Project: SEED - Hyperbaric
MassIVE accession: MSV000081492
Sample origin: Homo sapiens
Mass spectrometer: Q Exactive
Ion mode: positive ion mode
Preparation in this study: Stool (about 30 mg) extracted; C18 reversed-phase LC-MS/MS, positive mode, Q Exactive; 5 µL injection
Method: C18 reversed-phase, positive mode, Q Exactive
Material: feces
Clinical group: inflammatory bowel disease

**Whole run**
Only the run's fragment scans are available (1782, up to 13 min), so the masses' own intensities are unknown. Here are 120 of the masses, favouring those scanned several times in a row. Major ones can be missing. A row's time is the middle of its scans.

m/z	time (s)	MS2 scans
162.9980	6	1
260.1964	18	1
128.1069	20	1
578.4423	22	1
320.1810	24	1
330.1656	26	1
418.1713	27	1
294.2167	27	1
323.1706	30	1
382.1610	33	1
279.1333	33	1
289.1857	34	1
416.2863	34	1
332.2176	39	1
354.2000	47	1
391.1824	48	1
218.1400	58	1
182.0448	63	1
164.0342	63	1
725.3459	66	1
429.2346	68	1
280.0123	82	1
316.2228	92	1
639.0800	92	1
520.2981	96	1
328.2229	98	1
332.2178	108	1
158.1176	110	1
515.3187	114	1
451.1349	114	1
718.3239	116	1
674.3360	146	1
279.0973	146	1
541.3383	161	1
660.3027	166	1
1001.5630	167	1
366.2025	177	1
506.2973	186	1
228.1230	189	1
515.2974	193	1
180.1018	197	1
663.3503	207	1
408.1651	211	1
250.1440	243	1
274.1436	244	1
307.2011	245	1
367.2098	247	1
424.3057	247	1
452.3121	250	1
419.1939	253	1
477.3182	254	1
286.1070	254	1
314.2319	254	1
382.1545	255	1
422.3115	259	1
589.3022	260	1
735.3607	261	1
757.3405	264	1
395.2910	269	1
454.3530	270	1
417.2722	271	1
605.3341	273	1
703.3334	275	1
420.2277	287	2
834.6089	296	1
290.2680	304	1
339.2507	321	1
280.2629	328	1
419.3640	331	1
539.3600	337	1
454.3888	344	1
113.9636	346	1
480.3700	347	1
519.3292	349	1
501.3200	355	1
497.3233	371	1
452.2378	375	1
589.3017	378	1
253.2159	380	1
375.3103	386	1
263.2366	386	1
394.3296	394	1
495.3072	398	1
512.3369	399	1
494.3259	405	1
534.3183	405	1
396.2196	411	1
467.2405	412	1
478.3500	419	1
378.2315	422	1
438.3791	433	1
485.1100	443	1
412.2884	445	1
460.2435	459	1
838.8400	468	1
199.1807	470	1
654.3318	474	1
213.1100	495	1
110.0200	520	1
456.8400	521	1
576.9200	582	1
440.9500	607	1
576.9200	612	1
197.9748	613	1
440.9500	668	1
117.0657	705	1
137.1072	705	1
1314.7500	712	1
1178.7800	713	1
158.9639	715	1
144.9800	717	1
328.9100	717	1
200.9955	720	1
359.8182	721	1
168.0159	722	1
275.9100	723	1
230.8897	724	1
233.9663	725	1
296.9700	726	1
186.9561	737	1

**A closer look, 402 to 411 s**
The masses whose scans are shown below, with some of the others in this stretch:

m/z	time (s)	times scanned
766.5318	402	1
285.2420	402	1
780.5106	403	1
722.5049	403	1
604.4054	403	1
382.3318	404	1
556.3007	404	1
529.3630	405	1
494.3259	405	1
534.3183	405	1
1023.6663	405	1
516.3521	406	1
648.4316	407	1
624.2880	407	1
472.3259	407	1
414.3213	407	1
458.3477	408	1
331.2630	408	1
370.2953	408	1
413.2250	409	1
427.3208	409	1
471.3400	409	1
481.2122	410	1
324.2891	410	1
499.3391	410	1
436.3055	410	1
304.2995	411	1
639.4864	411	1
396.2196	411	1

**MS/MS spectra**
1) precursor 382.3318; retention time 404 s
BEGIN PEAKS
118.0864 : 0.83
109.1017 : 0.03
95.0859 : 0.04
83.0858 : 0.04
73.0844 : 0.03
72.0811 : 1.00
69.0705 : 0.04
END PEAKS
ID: Tentatively the lipid FA 18:1 amide of valine (C23H43NO3, [M+H]+). Estimated probability 0.59.
Peaks:
  118.0864 C5H12NO2+
  72.0811 C4H10N+

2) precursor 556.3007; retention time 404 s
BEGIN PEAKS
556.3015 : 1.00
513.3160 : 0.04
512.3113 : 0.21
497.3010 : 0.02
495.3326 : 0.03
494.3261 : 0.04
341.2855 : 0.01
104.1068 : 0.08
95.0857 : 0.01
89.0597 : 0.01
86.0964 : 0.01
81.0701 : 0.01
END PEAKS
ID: Likely the lipid PC 18:2 (C26H48NO8P, [M+Na]+). This ion alone may not settle the call. Estimated probability 0.82.
Peaks:
  556.3015 C26H48NNaO8P+ precursor
  512.3113 C25H48NNaO6P+ (loss of CO2)
  497.3010 C25H47NaO6P+ (loss of CHNO2)
  341.2855 C24H37O+
  104.1068 C5H14NO+
  89.0597 C4H9O2+
  86.0964 C5H12N+

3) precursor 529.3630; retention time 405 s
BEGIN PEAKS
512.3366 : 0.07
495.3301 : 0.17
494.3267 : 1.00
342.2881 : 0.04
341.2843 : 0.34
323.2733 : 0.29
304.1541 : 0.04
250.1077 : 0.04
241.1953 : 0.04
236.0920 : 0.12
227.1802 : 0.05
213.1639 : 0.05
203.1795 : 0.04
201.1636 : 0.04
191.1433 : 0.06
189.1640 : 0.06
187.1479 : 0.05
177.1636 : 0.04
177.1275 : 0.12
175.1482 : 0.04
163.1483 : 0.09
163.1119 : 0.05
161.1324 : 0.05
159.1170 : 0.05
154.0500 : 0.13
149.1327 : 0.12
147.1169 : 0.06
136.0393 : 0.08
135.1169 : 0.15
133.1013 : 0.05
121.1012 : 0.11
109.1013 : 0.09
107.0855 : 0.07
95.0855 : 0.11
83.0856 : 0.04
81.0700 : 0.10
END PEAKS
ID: Ion C31H49N2O5+, likely [M+NH4]+ of C31H45NO5; structure open. Estimated probability 0.92. Class: Steroids and steroid derivatives.
Structure candidates for C31H45NO5 [M+NH4]+, most likely first:
  0.15 CC(CCC(=O)Nc1ccc(O)c(C(=O)O)c1)C1CCC2C3CCC4CC(O)CCC4(C)C3CCC12C (in silico)
  0.06 CC(CCC(=O)Nc1ccc(O)c(C(=O)O)c1)C1CCC2C3C(O)CC4CCCCC4(C)C3CCC12C
  0.79 something else
Peaks:
  512.3366 C31H46NO5+ (loss of NH3)
  494.3267 C31H44NO4+ (loss of H2O + NH3)
  341.2843 C24H37O+
  323.2733 C24H35+
  304.1541 C17H22NO4+
  236.0920 C12H14NO4+
  227.1802 C17H23+
  213.1639 C16H21+
  203.1795 C15H23+
  191.1433 C13H19O+
  189.1640 C14H21+
  187.1479 C14H19+
  177.1636 C13H21+
  177.1275 C12H17O+
  175.1482 C13H19+
  163.1483 C12H19+
  163.1119 C11H15O+
  161.1324 C12H17+
  159.1170 C12H15+
  154.0500 C7H8NO3+
  149.1327 C11H17+
  147.1169 C11H15+
  136.0393 C7H6NO2+
  135.1169 C10H15+
  133.1013 C10H13+
  121.1012 C9H13+
  109.1013 C8H13+
  107.0855 C8H11+
  95.0855 C7H11+
  81.0700 C6H9+

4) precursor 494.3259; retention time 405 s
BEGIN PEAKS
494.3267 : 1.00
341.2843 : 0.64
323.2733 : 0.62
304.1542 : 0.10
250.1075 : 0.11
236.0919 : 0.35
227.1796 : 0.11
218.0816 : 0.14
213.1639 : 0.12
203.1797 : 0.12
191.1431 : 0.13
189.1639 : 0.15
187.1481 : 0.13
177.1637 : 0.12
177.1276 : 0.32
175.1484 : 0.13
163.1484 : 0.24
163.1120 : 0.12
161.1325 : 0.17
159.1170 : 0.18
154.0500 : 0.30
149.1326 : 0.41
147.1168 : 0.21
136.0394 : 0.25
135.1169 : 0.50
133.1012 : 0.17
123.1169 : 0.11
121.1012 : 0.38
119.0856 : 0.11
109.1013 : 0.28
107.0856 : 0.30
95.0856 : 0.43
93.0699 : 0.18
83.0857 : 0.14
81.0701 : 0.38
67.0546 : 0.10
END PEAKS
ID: Elutes with scan 3, and the two masses fit one molecule, C31H45NO5, as [M+NH4]+ there and [M+H-H2O]+ here. The ion is then C31H44NO4+.
Peaks:
  494.3267 C31H44NO4+ precursor
  341.2843 C24H37O+
  323.2733 C24H35+
  203.1797 C15H23+
  191.1431 C13H19O+
  189.1639 C14H21+
  187.1481 C14H19+
  177.1637 C13H21+
  177.1276 C12H17O+
  175.1484 C13H19+
  163.1484 C12H19+
  163.1120 C11H15O+
  161.1325 C12H17+
  159.1170 C12H15+
  154.0500 C7H8NO3+
  149.1326 C11H17+
  147.1168 C11H15+
  136.0394 C7H6NO2+
  135.1169 C10H15+
  133.1012 C10H13+
  123.1169 C9H15+
  121.1012 C9H13+
  109.1013 C8H13+
  107.0856 C8H11+
  95.0856 C7H11+
  93.0699 C7H9+
  83.0857 C6H11+
  81.0701 C6H9+

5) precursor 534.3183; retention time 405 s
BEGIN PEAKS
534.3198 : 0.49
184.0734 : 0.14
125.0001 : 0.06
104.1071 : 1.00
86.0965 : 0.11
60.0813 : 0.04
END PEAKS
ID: Comes out with scan 2, and together they fit one molecule, C26H48NO8P, as [M+Na]+ there and [M+H]+ here. Likely the lipid PC 18:2 (C26H48NO8P, [M+H]+). Estimated probability 0.87.
Peaks:
  534.3198 C26H49NO8P+ precursor
  184.0734 C5H15NO4P+
  125.0001 C2H6O4P+
  104.1071 C5H14NO+
  86.0965 C5H12N+
  60.0813 C3H10N+

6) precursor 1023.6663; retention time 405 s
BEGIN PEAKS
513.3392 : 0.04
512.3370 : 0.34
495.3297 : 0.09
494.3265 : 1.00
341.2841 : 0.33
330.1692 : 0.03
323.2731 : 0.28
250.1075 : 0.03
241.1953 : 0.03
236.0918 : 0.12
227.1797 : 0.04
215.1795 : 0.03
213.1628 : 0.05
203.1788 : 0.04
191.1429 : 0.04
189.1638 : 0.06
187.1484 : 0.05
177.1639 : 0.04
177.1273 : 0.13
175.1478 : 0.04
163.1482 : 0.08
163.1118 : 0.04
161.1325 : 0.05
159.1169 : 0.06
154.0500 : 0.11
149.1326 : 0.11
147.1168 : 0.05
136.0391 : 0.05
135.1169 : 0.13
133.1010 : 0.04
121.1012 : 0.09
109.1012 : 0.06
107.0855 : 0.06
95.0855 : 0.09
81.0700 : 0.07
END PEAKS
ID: Appears at about the same time as scan 3, and together they fit one molecule, C31H45NO5, as [M+NH4]+ there and [2M+H]+ here. The ion is then C62H91N2O10+.
Peaks:
  512.3370 C31H46NO5+
  494.3265 C31H44NO4+
  341.2841 C24H37O+
  323.2731 C24H35+
  236.0918 C12H14NO4+
  213.1628 C16H21+
  189.1638 C14H21+
  187.1484 C14H19+
  177.1639 C13H21+
  177.1273 C12H17O+
  163.1482 C12H19+
  161.1325 C12H17+
  159.1169 C12H15+
  154.0500 C7H8NO3+
  149.1326 C11H17+
  147.1168 C11H15+
  136.0391 C7H6NO2+
  135.1169 C10H15+
  121.1012 C9H13+
  109.1012 C8H13+
  107.0855 C8H11+
  95.0855 C7H11+
  81.0700 C6H9+

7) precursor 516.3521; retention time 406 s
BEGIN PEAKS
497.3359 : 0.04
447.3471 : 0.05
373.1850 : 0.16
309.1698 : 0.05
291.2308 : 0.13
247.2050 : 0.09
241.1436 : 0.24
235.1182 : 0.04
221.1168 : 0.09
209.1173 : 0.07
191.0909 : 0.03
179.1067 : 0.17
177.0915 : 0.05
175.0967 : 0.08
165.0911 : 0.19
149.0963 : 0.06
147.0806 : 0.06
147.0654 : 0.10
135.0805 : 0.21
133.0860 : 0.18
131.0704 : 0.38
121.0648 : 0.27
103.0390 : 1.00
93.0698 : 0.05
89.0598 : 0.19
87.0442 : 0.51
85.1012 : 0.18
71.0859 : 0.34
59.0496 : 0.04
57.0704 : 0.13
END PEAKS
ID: [M+NH4]+ of C27H46O8; a weak lead is CCCCCCCCCc1ccc(OCCOCCOCCOCCOCCOCC(=O)O)cc1 or something close to it. Estimated probability 0.52.
Structure candidates for C27H46O8 [M+NH4]+, most likely first:
  0.42 CCCCCCCCCc1ccc(OCCOCCOCCOCCOCCOCC(=O)O)cc1
  0.08 CCC(C)CCC(CC)c1ccc(OCCOCCOCCOCCOCCOCC(=O)O)cc1
  0.50 something else
Peaks:
  373.1850 C18H29O8+
  291.2308 C19H31O2+
  247.2050 C17H27O+
  241.1436 C13H21O4+
  221.1168 C13H17O3+
  209.1173 C12H17O3+
  179.1067 C11H15O2+
  177.0915 C11H13O2+
  175.0967 C8H15O4+
  165.0911 C10H13O2+
  149.0963 C10H13O+
  147.0806 C10H11O+
  147.0654 C6H11O4+
  135.0805 C9H11O+
  131.0704 C6H11O3+
  121.0648 C8H9O+
  103.0390 C4H7O3+
  93.0698 C7H9+
  87.0442 C4H7O2+
  85.1012 C6H13+
  71.0859 C5H11+
  57.0704 C4H9+

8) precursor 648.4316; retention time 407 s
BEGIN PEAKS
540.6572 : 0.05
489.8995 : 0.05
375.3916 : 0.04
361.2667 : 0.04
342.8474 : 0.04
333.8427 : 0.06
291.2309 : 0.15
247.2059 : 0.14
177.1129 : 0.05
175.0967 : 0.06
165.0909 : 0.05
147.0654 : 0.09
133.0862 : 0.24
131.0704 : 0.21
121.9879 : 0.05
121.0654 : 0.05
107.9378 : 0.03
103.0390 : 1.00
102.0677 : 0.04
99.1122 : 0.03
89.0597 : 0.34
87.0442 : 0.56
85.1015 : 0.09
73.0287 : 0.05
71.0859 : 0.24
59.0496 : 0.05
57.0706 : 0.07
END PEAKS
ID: Ion C33H62NO11+, likely [M+NH4]+ of C33H58O11; structure open. Estimated probability 0.97.
Structure candidates for C33H58O11 [M+NH4]+, most likely first:
  0.11 CCCCCCCCCc1ccc(OCCOCCOCCOCCOCCOCCOCCOCCOCC(=O)O)cc1 (in silico)
  0.05 CCC(C)CCC(CC)c1ccc(OCCOCCOCCOCCOCCOCCOCCOCCOCC(=O)O)cc1
  0.84 something else
Peaks:
  291.2309 C19H31O2+
  247.2059 C17H27O+
  177.1129 C8H17O4+
  175.0967 C8H15O4+
  165.0909 C10H13O2+
  147.0654 C6H11O4+
  133.0862 C6H13O3+
  131.0704 C6H11O3+
  121.0654 C8H9O+
  103.0390 C4H7O3+
  89.0597 C4H9O2+
  87.0442 C4H7O2+
  85.1015 C6H13+
  73.0287 C3H5O2+
  71.0859 C5H11+
  59.0496 C3H7O+
  57.0706 C4H9+

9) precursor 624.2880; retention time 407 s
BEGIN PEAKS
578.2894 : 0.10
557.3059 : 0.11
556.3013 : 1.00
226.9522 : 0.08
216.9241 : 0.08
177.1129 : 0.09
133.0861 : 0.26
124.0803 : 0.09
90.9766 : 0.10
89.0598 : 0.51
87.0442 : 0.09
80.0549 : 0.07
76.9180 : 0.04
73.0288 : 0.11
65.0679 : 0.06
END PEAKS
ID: By mass alone: 133.0861 C6H13O3+, 89.0598 C4H9O2+, 87.0442 C4H7O2+, 73.0288 C3H5O2+. Commonly read as 133.0861 (polyethylene glycol unit), 89.0598 (polyethylene glycol unit), though other structures fit.

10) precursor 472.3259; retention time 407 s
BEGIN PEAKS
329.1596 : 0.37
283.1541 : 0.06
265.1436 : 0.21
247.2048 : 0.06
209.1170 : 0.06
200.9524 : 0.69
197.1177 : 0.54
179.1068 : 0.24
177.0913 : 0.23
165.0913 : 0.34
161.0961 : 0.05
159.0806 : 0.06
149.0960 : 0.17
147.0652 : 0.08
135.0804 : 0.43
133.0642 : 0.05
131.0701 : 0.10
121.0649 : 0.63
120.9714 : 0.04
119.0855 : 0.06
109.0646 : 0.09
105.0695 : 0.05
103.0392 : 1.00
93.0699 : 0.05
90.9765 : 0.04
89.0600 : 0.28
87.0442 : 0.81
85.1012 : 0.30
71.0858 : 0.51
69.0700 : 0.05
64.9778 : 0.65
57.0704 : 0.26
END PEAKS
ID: [M+NH4]+ of C25H42O7; a weak lead is CCCCCCCCCc1ccc(OCCOCCOCCOCCOCC(=O)O)cc1 or something close to it. Estimated probability 0.52.
Structure candidates for C25H42O7 [M+NH4]+, most likely first:
  0.21 CCCCCCCCCc1ccc(OCCOCCOCCOCCOCC(=O)O)cc1
  0.09 CCC(C)CCC(CC)c1ccc(OCCOCCOCCOCCOCC(=O)O)cc1
  0.05 CCCCCCC(C)(C)c1ccc(OCCOCCOCCOCCOCC(=O)O)cc1 (in silico)
  0.65 something else
Peaks:
  329.1596 C16H25O7+
  283.1541 C15H23O5+
  247.2048 C17H27O+
  209.1170 C12H17O3+
  197.1177 C11H17O3+
  179.1068 C11H15O2+
  177.0913 C11H13O2+
  165.0913 C10H13O2+
  161.0961 C11H13O+
  159.0806 C11H11O+
  149.0960 C10H13O+
  147.0652 C6H11O4+
  135.0804 C9H11O+
  133.0642 C9H9O+
  131.0701 C6H11O3+
  121.0649 C8H9O+
  119.0855 C9H11+
  109.0646 C7H9O+
  105.0695 C8H9+
  103.0392 C4H7O3+
  93.0699 C7H9+
  87.0442 C4H7O2+
  85.1012 C6H13+
  71.0858 C5H11+
  69.0700 C5H9+
  57.0704 C4H9+

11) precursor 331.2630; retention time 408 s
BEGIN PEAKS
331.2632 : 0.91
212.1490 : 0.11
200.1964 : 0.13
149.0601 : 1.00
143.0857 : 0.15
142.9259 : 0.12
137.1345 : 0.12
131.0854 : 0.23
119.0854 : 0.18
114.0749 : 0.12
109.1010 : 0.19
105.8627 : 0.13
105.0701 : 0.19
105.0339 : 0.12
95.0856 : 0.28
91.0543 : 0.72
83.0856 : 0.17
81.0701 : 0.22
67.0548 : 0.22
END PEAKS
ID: Composition C22H35O2+; not identified further. Estimated probability 0.98.
Peaks:
  331.2632 C22H35O2+ precursor
  149.0601 C9H9O2+
  143.0857 C11H11+
  131.0854 C10H11+
  119.0854 C9H11+
  109.1010 C8H13+
  105.0701 C8H9+
  105.0339 C7H5O+
  95.0856 C7H11+
  91.0543 C7H7+
  83.0856 C6H11+
  81.0701 C6H9+
  67.0548 C5H7+

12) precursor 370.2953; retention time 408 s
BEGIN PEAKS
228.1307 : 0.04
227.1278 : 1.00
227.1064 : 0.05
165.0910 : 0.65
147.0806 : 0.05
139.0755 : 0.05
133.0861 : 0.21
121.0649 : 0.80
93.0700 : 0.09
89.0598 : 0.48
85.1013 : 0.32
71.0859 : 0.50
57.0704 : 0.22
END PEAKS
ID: Ion C21H40NO4+, likely [M+NH4]+ of C21H36O4; structure open. Estimated probability 0.96. Class: Phenol ethers.
Structure candidates for C21H36O4 [M+NH4]+, most likely first:
  0.29 CCCCCCC(C)(C)c1ccc(OCCOCCOCCO)cc1
  0.71 something else
Peaks:
  227.1278 C12H19O4+
  165.0910 C10H13O2+
  147.0806 C10H11O+
  139.0755 C8H11O2+
  121.0649 C8H9O+
  93.0700 C7H9+
  85.1013 C6H13+
  71.0859 C5H11+
  57.0704 C4H9+

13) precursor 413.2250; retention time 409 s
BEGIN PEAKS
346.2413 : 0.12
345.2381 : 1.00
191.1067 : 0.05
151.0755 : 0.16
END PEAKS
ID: No confident match or formula.

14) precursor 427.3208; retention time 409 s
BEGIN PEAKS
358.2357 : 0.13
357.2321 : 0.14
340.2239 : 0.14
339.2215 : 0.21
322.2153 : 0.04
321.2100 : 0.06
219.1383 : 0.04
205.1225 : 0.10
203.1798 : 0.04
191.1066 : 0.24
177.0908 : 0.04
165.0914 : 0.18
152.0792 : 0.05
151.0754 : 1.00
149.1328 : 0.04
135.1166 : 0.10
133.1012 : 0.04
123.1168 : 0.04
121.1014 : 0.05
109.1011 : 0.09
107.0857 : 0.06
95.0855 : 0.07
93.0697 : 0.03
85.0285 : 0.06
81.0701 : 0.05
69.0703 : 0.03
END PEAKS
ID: Tentative composition C28H43O3+. Estimated probability 0.82.
Structure candidates for C28H42O3 [M+H]+, most likely first:
  0.30 13'-Hydroxy-gamma-tocotrienol, CC(=CCCC(C)=CCCC(C)=CCCC1(C)CCc2cc(O)c(C)c(C)c2O1)CO
  0.70 something else
Peaks:
  205.1225 C13H17O2+
  191.1066 C12H15O2+
  177.0908 C11H13O2+
  165.0914 C10H13O2+
  151.0754 C9H11O2+
  135.1166 C10H15+
  133.1012 C10H13+
  123.1168 C9H15+
  121.1014 C9H13+
  109.1011 C8H13+
  107.0857 C8H11+
  95.0855 C7H11+
  85.0285 C4H5O2+
  81.0701 C6H9+

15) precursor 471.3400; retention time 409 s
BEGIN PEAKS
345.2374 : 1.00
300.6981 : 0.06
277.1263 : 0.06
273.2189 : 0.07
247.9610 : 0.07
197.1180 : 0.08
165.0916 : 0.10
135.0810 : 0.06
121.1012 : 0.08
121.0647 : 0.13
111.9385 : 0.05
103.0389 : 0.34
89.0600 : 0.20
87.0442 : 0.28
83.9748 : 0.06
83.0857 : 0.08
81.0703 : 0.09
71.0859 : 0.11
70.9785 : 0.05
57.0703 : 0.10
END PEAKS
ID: By mass alone: 165.0916 C10H13O2+, 135.0810 C9H11O+, 121.1012 C9H13+, 103.0389 C4H7O3+, 89.0600 C4H9O2+, 87.0442 C4H7O2+, 83.0857 C6H11+, 81.0703 C6H9+, 71.0859 C5H11+, 57.0703 C4H9+. Commonly read as 89.0600 (polyethylene glycol unit), though other structures fit.

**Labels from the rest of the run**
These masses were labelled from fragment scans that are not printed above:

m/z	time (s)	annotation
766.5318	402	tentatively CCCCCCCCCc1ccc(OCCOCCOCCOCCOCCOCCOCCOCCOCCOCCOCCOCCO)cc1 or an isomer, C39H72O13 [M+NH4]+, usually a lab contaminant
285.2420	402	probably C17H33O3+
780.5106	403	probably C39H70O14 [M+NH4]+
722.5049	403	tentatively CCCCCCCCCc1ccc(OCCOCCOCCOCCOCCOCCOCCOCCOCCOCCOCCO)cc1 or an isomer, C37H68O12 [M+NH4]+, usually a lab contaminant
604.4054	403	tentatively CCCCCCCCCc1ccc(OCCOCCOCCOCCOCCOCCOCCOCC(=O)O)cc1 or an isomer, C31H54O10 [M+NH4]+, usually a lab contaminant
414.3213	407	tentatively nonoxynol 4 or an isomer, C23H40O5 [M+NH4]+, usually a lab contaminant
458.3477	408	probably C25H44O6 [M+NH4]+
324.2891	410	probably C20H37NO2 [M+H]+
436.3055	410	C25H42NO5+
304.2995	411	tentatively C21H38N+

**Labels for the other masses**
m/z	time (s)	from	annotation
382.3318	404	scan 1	tentatively FA 18:1 amide of valine, C23H43NO3 [M+H]+
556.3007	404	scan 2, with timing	probably [M+Na]+ of the molecule that gives 534.3183 (likely PC 18:2)
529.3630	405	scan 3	probably C31H45NO5 [M+NH4]+
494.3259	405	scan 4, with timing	probably [M+H-H2O]+ of the molecule that gives 529.3630 (C31H45NO5)
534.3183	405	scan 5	likely PC 18:2, C26H48NO8P [M+H]+
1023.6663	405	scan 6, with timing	probably [2M+H]+ of the molecule that gives 529.3630 (C31H45NO5)
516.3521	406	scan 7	tentatively CCCCCCCCCc1ccc(OCCOCCOCCOCCOCCOCC(=O)O)cc1 or an isomer, C27H46O8 [M+NH4]+, usually a lab contaminant
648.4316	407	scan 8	probably C33H58O11 [M+NH4]+
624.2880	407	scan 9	not assigned
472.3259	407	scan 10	tentatively CCCCCCCCCc1ccc(OCCOCCOCCOCCOCC(=O)O)cc1 or an isomer, C25H42O7 [M+NH4]+, usually a lab contaminant
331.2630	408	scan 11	C22H35O2+
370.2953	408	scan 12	probably C21H36O4 [M+NH4]+
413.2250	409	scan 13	not assigned
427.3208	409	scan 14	tentatively C28H43O3+
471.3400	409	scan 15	not assigned
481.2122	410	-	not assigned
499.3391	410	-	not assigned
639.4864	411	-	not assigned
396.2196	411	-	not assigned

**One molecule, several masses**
- At 405 s, 3 masses probably come from one molecule, C31H45NO5: 529.3630 [M+NH4]+, 494.3259 [M+H-H2O]+ and 1023.6663 [2M+H]+.
- At 405 s, 2 masses probably come from one molecule, likely PC 18:2 (C26H48NO8P): 534.3183 [M+H]+ and 556.3007 [M+Na]+.